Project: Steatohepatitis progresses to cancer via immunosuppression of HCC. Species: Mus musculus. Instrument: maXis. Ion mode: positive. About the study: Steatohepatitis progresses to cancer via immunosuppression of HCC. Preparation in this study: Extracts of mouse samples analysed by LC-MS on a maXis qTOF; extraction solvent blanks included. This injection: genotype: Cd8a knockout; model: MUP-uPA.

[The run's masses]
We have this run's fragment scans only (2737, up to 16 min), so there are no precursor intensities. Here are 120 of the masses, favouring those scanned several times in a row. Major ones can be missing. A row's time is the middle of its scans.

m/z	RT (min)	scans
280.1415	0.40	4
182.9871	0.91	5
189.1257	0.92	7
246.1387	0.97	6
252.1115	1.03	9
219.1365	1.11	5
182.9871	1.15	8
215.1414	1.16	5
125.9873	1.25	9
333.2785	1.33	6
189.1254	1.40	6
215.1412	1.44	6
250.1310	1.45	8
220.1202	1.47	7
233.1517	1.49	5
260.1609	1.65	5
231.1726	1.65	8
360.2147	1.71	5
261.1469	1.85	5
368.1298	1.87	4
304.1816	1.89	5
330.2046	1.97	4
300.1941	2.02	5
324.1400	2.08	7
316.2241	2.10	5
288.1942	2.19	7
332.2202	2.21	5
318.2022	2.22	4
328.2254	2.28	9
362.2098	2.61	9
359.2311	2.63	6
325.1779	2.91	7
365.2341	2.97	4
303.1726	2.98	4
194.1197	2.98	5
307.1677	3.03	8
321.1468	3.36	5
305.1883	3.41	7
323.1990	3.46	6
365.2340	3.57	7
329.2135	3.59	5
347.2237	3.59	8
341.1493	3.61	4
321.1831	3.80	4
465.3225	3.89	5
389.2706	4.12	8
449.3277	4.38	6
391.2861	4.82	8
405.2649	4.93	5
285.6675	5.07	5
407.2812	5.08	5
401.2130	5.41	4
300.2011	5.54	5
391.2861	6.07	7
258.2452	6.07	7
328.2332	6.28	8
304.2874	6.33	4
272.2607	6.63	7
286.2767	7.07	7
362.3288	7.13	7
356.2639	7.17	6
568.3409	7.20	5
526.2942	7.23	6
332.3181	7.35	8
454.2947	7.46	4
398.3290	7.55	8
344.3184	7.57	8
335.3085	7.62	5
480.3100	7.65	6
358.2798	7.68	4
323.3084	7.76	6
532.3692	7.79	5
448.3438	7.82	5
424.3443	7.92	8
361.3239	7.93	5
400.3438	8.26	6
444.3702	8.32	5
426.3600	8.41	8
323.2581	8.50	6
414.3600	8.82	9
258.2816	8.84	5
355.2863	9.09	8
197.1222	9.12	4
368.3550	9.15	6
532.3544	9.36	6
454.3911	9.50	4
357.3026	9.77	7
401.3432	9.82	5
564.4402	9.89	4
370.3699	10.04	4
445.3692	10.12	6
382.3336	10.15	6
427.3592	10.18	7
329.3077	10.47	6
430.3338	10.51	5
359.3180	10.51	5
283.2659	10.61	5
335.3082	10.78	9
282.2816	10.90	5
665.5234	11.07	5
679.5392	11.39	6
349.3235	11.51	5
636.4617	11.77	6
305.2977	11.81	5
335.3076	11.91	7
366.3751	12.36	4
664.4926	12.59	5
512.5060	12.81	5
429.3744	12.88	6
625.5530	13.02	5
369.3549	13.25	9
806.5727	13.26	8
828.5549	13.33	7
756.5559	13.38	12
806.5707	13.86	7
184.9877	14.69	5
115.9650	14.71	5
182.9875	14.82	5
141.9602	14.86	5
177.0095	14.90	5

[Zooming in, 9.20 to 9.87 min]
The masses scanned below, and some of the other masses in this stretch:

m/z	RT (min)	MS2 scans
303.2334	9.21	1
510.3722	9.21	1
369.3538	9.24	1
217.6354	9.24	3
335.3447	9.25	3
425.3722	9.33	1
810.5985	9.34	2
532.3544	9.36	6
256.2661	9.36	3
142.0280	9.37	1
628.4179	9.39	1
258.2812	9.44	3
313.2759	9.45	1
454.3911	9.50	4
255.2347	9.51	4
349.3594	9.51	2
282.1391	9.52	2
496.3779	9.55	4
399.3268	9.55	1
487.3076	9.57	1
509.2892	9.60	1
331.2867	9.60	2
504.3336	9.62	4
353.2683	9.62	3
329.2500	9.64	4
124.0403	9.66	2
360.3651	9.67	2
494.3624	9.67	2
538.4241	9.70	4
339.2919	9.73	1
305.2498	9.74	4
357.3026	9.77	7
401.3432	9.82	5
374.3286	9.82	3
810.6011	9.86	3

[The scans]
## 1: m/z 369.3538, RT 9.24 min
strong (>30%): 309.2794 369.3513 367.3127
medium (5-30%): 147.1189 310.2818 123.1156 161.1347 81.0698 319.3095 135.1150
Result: Unknown.

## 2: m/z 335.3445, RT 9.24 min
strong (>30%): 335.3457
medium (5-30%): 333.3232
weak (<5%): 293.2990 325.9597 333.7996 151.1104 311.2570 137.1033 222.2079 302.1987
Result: No confident match or formula.

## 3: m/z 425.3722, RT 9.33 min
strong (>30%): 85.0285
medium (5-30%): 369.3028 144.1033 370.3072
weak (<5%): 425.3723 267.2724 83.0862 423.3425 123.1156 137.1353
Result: Tentative formulas, best first: C25H49N2O3+ 0.28.

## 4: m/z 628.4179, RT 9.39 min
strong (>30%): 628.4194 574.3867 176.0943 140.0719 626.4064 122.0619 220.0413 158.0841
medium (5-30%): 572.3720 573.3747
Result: Precursor loses 3 H2O to 574.3867.

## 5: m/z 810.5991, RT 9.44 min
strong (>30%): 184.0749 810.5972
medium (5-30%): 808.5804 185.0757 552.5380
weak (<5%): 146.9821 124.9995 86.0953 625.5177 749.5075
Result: Likely formula C46H84NO8P ([M+H]+, ion C46H85NO8P+). Confidence 0.93.
Peaks:
124.9995 C2H6O4P+
552.5380 C35H70NO3+

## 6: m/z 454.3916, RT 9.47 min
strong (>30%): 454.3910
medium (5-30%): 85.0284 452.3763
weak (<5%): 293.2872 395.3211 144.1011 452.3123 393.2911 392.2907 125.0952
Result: Level 3: CAR 20:1 | C27H51NO4 | [M+H]+. The chain is known only by its carbons and double bonds.
Peaks:
85.0284 C4H5O2+
125.0952 C8H13O+
293.2872 C20H37O+
395.3211 C24H43O4+ loss of C3H9N
454.3910 precursor

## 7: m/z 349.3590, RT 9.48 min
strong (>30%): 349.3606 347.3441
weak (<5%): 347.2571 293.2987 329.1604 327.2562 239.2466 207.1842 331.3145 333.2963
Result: Tentative formulas, best first: C23H45N2+ 0.42.

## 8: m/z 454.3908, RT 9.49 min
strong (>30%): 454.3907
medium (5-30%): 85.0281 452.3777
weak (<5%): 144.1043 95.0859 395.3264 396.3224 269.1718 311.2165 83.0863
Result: Composition C27H52NO4+; not identified further. Confidence 1.00. Likely class: Fatty Acyls.
Peaks:
83.0863 C6H11+
85.0281 C4H5O2+
95.0859 C7H11+
144.1043 C7H14NO2+
454.3907 precursor

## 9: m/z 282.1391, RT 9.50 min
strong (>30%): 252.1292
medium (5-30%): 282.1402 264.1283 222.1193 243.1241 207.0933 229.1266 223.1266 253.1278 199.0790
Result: Precursor loses H2O to 264.1283, CH2O to 252.1292, C2H4O2 to 222.1193.

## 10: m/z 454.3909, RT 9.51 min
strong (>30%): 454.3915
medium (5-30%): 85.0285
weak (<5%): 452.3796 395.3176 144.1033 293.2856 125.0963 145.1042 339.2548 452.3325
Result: Fragments are those of a acylcarnitine. Mass fits CAR 20:1, C27H51NO4, as [M+H]+.
Peaks:
85.0285 C4H5O2+
125.0963 C8H13O+
144.1033 C7H14NO2+
145.1042 C11H13+
293.2856 C20H37O+
339.2548 C20H35O4+
395.3176 C24H43O4+ loss of C3H9N
454.3915 precursor

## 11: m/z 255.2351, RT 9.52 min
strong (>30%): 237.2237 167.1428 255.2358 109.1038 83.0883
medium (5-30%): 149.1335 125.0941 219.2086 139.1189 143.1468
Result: Composition C16H31O2+; not identified further.

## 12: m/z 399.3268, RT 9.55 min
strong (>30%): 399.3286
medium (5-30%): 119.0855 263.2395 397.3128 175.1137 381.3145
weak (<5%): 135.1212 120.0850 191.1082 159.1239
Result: Best ion formula, uncertain: C27H43O2+.

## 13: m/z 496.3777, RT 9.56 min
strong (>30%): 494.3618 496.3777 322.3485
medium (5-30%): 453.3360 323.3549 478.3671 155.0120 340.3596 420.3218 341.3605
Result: Composition C25H55NO6P+; not identified further.

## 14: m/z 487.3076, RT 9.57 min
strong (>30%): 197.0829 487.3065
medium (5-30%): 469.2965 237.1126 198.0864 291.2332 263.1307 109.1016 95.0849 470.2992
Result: Composition C29H43O6+; not identified further. Confidence 1.00. Likely class: Prenol lipids.
Peaks:
95.0849 C7H11+
109.1016 C8H13+
197.0829 C10H13O4+
237.1126 C13H17O4+
263.1307 C15H19O4+
291.2332 C19H31O2+
469.2965 C29H41O5+ loss of H2O
487.3065 precursor

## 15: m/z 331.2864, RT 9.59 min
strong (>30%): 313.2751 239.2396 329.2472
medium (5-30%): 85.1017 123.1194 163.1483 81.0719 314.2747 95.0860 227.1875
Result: A weak lead: MG 16:0, C19H38O4, [M+H]+. Confidence 0.63.
Peaks:
81.0719 C6H9+
85.1017 C6H13+
95.0860 C7H11+
123.1194 C9H15+
163.1483 C12H19+
239.2396 C16H31O+ loss of C3H8O3
313.2751 C19H37O3+ loss of H2O

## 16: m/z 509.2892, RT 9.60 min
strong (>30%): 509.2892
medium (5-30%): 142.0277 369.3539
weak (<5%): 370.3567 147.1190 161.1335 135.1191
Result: Best ion formula, uncertain: C29H42NaO6+. This scan alone may not settle the call. Confidence 0.83.
Peaks:
147.1190 C11H15+
509.2892 precursor

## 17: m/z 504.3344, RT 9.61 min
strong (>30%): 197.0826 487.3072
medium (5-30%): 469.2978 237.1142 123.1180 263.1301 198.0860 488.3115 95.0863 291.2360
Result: Likely formula C29H42O6 ([M+NH4]+, ion C29H46NO6+). Confidence 0.90.
Peaks:
95.0863 C7H11+
123.1180 C9H15+
197.0826 C10H13O4+
237.1142 C13H17O4+
263.1301 C15H19O4+
291.2360 C19H31O2+
469.2978 C29H41O5+ loss of H2O + NH3
487.3072 C29H43O6+ loss of NH3

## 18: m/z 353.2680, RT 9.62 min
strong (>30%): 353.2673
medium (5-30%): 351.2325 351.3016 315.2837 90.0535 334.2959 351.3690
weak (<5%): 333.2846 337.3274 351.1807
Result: Comes out with scan 15, and the two masses fit one molecule, C19H38O4, as [M+H]+ there and [M+Na]+ here. That would make the ion C19H38NaO4+.

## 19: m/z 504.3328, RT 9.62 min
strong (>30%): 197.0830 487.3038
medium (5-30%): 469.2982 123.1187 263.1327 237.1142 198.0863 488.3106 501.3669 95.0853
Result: Likely formula C29H42O6 ([M+NH4]+, ion C29H46NO6+). Confidence 0.91.
Peaks:
95.0853 C7H11+
123.1187 C9H15+
197.0830 C10H13O4+
237.1142 C13H17O4+
469.2982 C29H41O5+ loss of H2O + NH3
487.3038 C29H43O6+ loss of NH3

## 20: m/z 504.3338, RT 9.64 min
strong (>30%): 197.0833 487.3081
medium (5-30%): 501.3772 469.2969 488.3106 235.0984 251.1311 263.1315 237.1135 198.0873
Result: Likely formula C29H42O6 ([M+NH4]+, ion C29H46NO6+). Confidence 0.90.
Peaks:
197.0833 C10H13O4+
235.0984 C13H15O4+
237.1135 C13H17O4+
251.1311 C14H19O4+
263.1315 C15H19O4+
469.2969 C29H41O5+ loss of H2O + NH3
487.3081 C29H43O6+ loss of NH3

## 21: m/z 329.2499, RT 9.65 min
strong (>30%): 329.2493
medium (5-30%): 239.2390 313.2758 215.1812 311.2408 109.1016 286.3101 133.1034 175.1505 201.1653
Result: Composition C22H33O2+; not identified further. Confidence 1.00.
Peaks:
109.1016 C8H13+
133.1034 C10H13+
175.1505 C13H19+
201.1653 C15H21+
215.1812 C16H23+
311.2408 C22H31O+ loss of H2O
329.2493 precursor

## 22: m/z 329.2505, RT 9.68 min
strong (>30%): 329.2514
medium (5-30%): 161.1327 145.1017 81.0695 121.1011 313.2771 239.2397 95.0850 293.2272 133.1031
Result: Composition C22H33O2+; not identified further. Confidence 0.98.
Peaks:
81.0695 C6H9+
95.0850 C7H11+
121.1011 C9H13+
133.1031 C10H13+
145.1017 C11H13+
161.1327 C12H17+
293.2272 C22H29+ loss of 2 H2O
329.2514 precursor

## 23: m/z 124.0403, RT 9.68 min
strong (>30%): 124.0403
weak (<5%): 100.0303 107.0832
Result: Composition C6H6NO2+; not identified further. This scan alone may not settle the call.

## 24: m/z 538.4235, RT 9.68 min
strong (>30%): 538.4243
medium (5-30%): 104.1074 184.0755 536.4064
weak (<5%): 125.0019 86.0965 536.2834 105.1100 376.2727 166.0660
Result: A weak lead: LPC O-20:0, C28H60NO6P, [M+H]+. Confidence 0.67.
Peaks:
86.0965 C5H12N+
104.1074 C5H14NO+
125.0019 C2H6O4P+
538.4243 precursor

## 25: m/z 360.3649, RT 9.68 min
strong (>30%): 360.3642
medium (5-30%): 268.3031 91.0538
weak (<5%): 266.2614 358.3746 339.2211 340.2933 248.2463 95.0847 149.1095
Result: [M]+ of C25H46N; a weak lead is Cetalkonium, CCCCCCCCCCCCCCCC[N+](C)(C)Cc1ccccc1 or something close to it. Confidence 0.58. Likely class: Benzene and substituted derivatives.
Peaks:
91.0538 C7H7+
95.0847 C7H11+
268.3031 C18H38N+ loss of C7H8
360.3642 precursor

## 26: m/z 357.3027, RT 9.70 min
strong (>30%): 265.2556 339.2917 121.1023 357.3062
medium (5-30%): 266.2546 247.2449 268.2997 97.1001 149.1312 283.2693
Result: Likely formula C21H40O4 ([M+H]+, ion C21H41O4+). Confidence 0.95. Likely class: Glycerolipids.
Peaks:
97.1001 C7H13+
121.1023 C9H13+
247.2449 C18H31+
265.2556 C18H33O+ loss of C3H8O3
339.2917 C21H39O3+ loss of H2O
357.3062 precursor

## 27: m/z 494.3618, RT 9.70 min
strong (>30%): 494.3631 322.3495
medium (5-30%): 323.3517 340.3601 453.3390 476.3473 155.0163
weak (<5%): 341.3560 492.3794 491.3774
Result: Likely formula C25H52NO6P ([M+H]+, ion C25H53NO6P+). Confidence 0.91. Likely class: Glycerophospholipids.
Peaks:
322.3495 C22H44N+
340.3601 C22H46NO+
453.3390 C23H50O6P+ loss of C2H3N
494.3631 precursor

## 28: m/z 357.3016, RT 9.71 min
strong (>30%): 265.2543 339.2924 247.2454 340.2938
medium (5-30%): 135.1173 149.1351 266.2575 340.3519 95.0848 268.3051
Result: Precursor loses H2O to 339.2924. Small ions: 149.1351 C11H17+.

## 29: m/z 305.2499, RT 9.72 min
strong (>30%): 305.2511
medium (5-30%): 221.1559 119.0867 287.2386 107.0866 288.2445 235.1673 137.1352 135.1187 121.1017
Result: Composition C20H33O2+; not identified further. Confidence 1.00.
Peaks:
107.0866 C8H11+
119.0867 C9H11+
121.1017 C9H13+
135.1187 C10H15+
137.1352 C10H17+
221.1559 C14H21O2+ loss of C6H12
287.2386 C20H31O+ loss of H2O
305.2511 precursor

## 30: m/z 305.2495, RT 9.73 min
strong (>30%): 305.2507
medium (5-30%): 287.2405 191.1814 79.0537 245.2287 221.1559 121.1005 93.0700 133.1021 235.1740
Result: Composition C20H33O2+; not identified further. Confidence 1.00.
Peaks:
79.0537 C6H7+
93.0700 C7H9+
121.1005 C9H13+
133.1021 C10H13+
191.1814 C14H23+
221.1559 C14H21O2+ loss of C6H12
245.2287 C18H29+ loss of C2H4O2
287.2405 C20H31O+ loss of H2O
305.2507 precursor

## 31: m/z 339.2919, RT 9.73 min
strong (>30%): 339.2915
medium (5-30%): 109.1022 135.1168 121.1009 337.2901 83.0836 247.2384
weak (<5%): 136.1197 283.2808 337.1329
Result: Best ion formula, uncertain: C21H39O3+.

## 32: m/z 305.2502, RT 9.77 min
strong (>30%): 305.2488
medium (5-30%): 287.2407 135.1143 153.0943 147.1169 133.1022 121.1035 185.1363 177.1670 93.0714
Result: Composition C20H33O2+; not identified further. Confidence 0.99.
Peaks:
93.0714 C7H9+
121.1035 C9H13+
133.1022 C10H13+
147.1169 C11H15+
177.1670 C13H21+
287.2407 C20H31O+ loss of H2O
305.2488 precursor

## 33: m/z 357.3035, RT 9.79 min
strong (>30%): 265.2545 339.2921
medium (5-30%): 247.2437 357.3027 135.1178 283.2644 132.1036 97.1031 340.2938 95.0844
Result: Likely formula C21H40O4 ([M+H]+, ion C21H41O4+). Confidence 0.97. Likely class: Glycerolipids.
Peaks:
95.0844 C7H11+
97.1031 C7H13+
135.1178 C10H15+
247.2437 C18H31+
265.2545 C18H33O+ loss of C3H8O3
283.2644 C18H35O2+ loss of C3H6O2
339.2921 C21H39O3+ loss of H2O
357.3027 precursor

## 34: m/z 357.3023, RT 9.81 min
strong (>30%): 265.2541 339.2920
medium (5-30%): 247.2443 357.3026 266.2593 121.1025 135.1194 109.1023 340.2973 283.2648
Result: Level 3: C21H40O4 | [M+H]+ | MG 18:1 or isomer.
Peaks:
109.1023 C8H13+
121.1025 C9H13+
135.1194 C10H15+
247.2443 C18H31+
265.2541 C18H33O+ loss of C3H8O3
283.2648 C18H35O2+ loss of C3H6O2
339.2920 C21H39O3+ loss of H2O
357.3026 precursor

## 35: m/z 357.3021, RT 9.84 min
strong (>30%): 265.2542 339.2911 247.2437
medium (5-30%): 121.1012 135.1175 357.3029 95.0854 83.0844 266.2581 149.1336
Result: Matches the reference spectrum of MG 18:1: C21H40O4, ion [M+H]+. Double-bond position and branching are not determined. Belongs to monoacylglycerol.
Peaks:
83.0844 C6H11+
95.0854 C7H11+
121.1012 C9H13+
135.1175 C10H15+
149.1336 C11H17+
247.2437 C18H31+
265.2542 C18H33O+ loss of C3H8O3
339.2911 C21H39O3+ loss of H2O

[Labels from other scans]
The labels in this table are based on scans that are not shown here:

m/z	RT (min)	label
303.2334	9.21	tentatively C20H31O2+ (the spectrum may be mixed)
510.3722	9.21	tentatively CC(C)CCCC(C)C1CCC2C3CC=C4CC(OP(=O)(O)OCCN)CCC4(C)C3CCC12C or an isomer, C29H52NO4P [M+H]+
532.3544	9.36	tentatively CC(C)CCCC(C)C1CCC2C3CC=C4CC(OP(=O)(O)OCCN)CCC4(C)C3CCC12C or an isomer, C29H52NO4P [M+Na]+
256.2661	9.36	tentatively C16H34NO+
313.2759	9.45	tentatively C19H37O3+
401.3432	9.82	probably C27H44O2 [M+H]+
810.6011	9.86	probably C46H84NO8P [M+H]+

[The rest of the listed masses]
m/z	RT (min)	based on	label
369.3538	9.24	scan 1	unknown
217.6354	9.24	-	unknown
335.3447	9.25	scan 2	unknown
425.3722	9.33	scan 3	unknown
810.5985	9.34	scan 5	probably C46H84NO8P [M+H]+
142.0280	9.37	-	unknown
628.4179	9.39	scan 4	unknown
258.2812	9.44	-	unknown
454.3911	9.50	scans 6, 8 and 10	CAR 20:1, C27H51NO4 [M+H]+
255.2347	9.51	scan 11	probably C16H31O2+
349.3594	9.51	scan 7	unknown
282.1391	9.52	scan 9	unknown
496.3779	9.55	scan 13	probably C25H55NO6P+
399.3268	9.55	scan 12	tentatively C27H43O2+
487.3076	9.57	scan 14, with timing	probably [M+H]+ of the molecule that gives 504.3336 (C29H42O6)
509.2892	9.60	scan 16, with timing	probably [M+Na]+ of the molecule that gives 504.3336 (C29H42O6)
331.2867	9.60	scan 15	tentatively MG 16:0, C19H38O4 [M+H]+
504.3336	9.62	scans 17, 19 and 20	probably C29H42O6 [M+NH4]+
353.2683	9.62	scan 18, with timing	probably [M+Na]+ of the molecule that gives 331.2867 (tentatively MG 16:0)
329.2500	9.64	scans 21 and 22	C22H33O2+
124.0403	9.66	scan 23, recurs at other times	probably C6H6NO2+ (perhaps background, or a peak's tail)
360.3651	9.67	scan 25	tentatively Cetalkonium or an isomer, C25H46N [M]+, usually a lab contaminant
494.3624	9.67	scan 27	probably C25H52NO6P [M+H]+
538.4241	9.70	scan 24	tentatively LPC O-20:0, C28H60NO6P [M+H]+
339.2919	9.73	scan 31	tentatively C21H39O3+
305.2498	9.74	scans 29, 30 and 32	C20H33O2+
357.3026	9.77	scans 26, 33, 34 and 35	putatively MG 18:1, C21H40O4 [M+H]+
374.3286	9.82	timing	probably [M+NH4]+ of the molecule that gives 357.3026 (putatively MG 18:1)

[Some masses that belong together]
- At 9.60 min, 2 masses probably come from one molecule, tentatively MG 16:0 (C19H38O4): 331.2867 [M+H]+ and 353.2683 [M+Na]+.
- At 9.62 min, 3 masses probably come from one molecule, C29H42O6: 504.3336 [M+NH4]+, 487.3076 [M+H]+ and 509.2892 [M+Na]+.
- At 9.77 min, 2 masses probably come from one molecule, putatively MG 18:1 (C21H40O4): 357.3026 [M+H]+ and 374.3286 [M+NH4]+.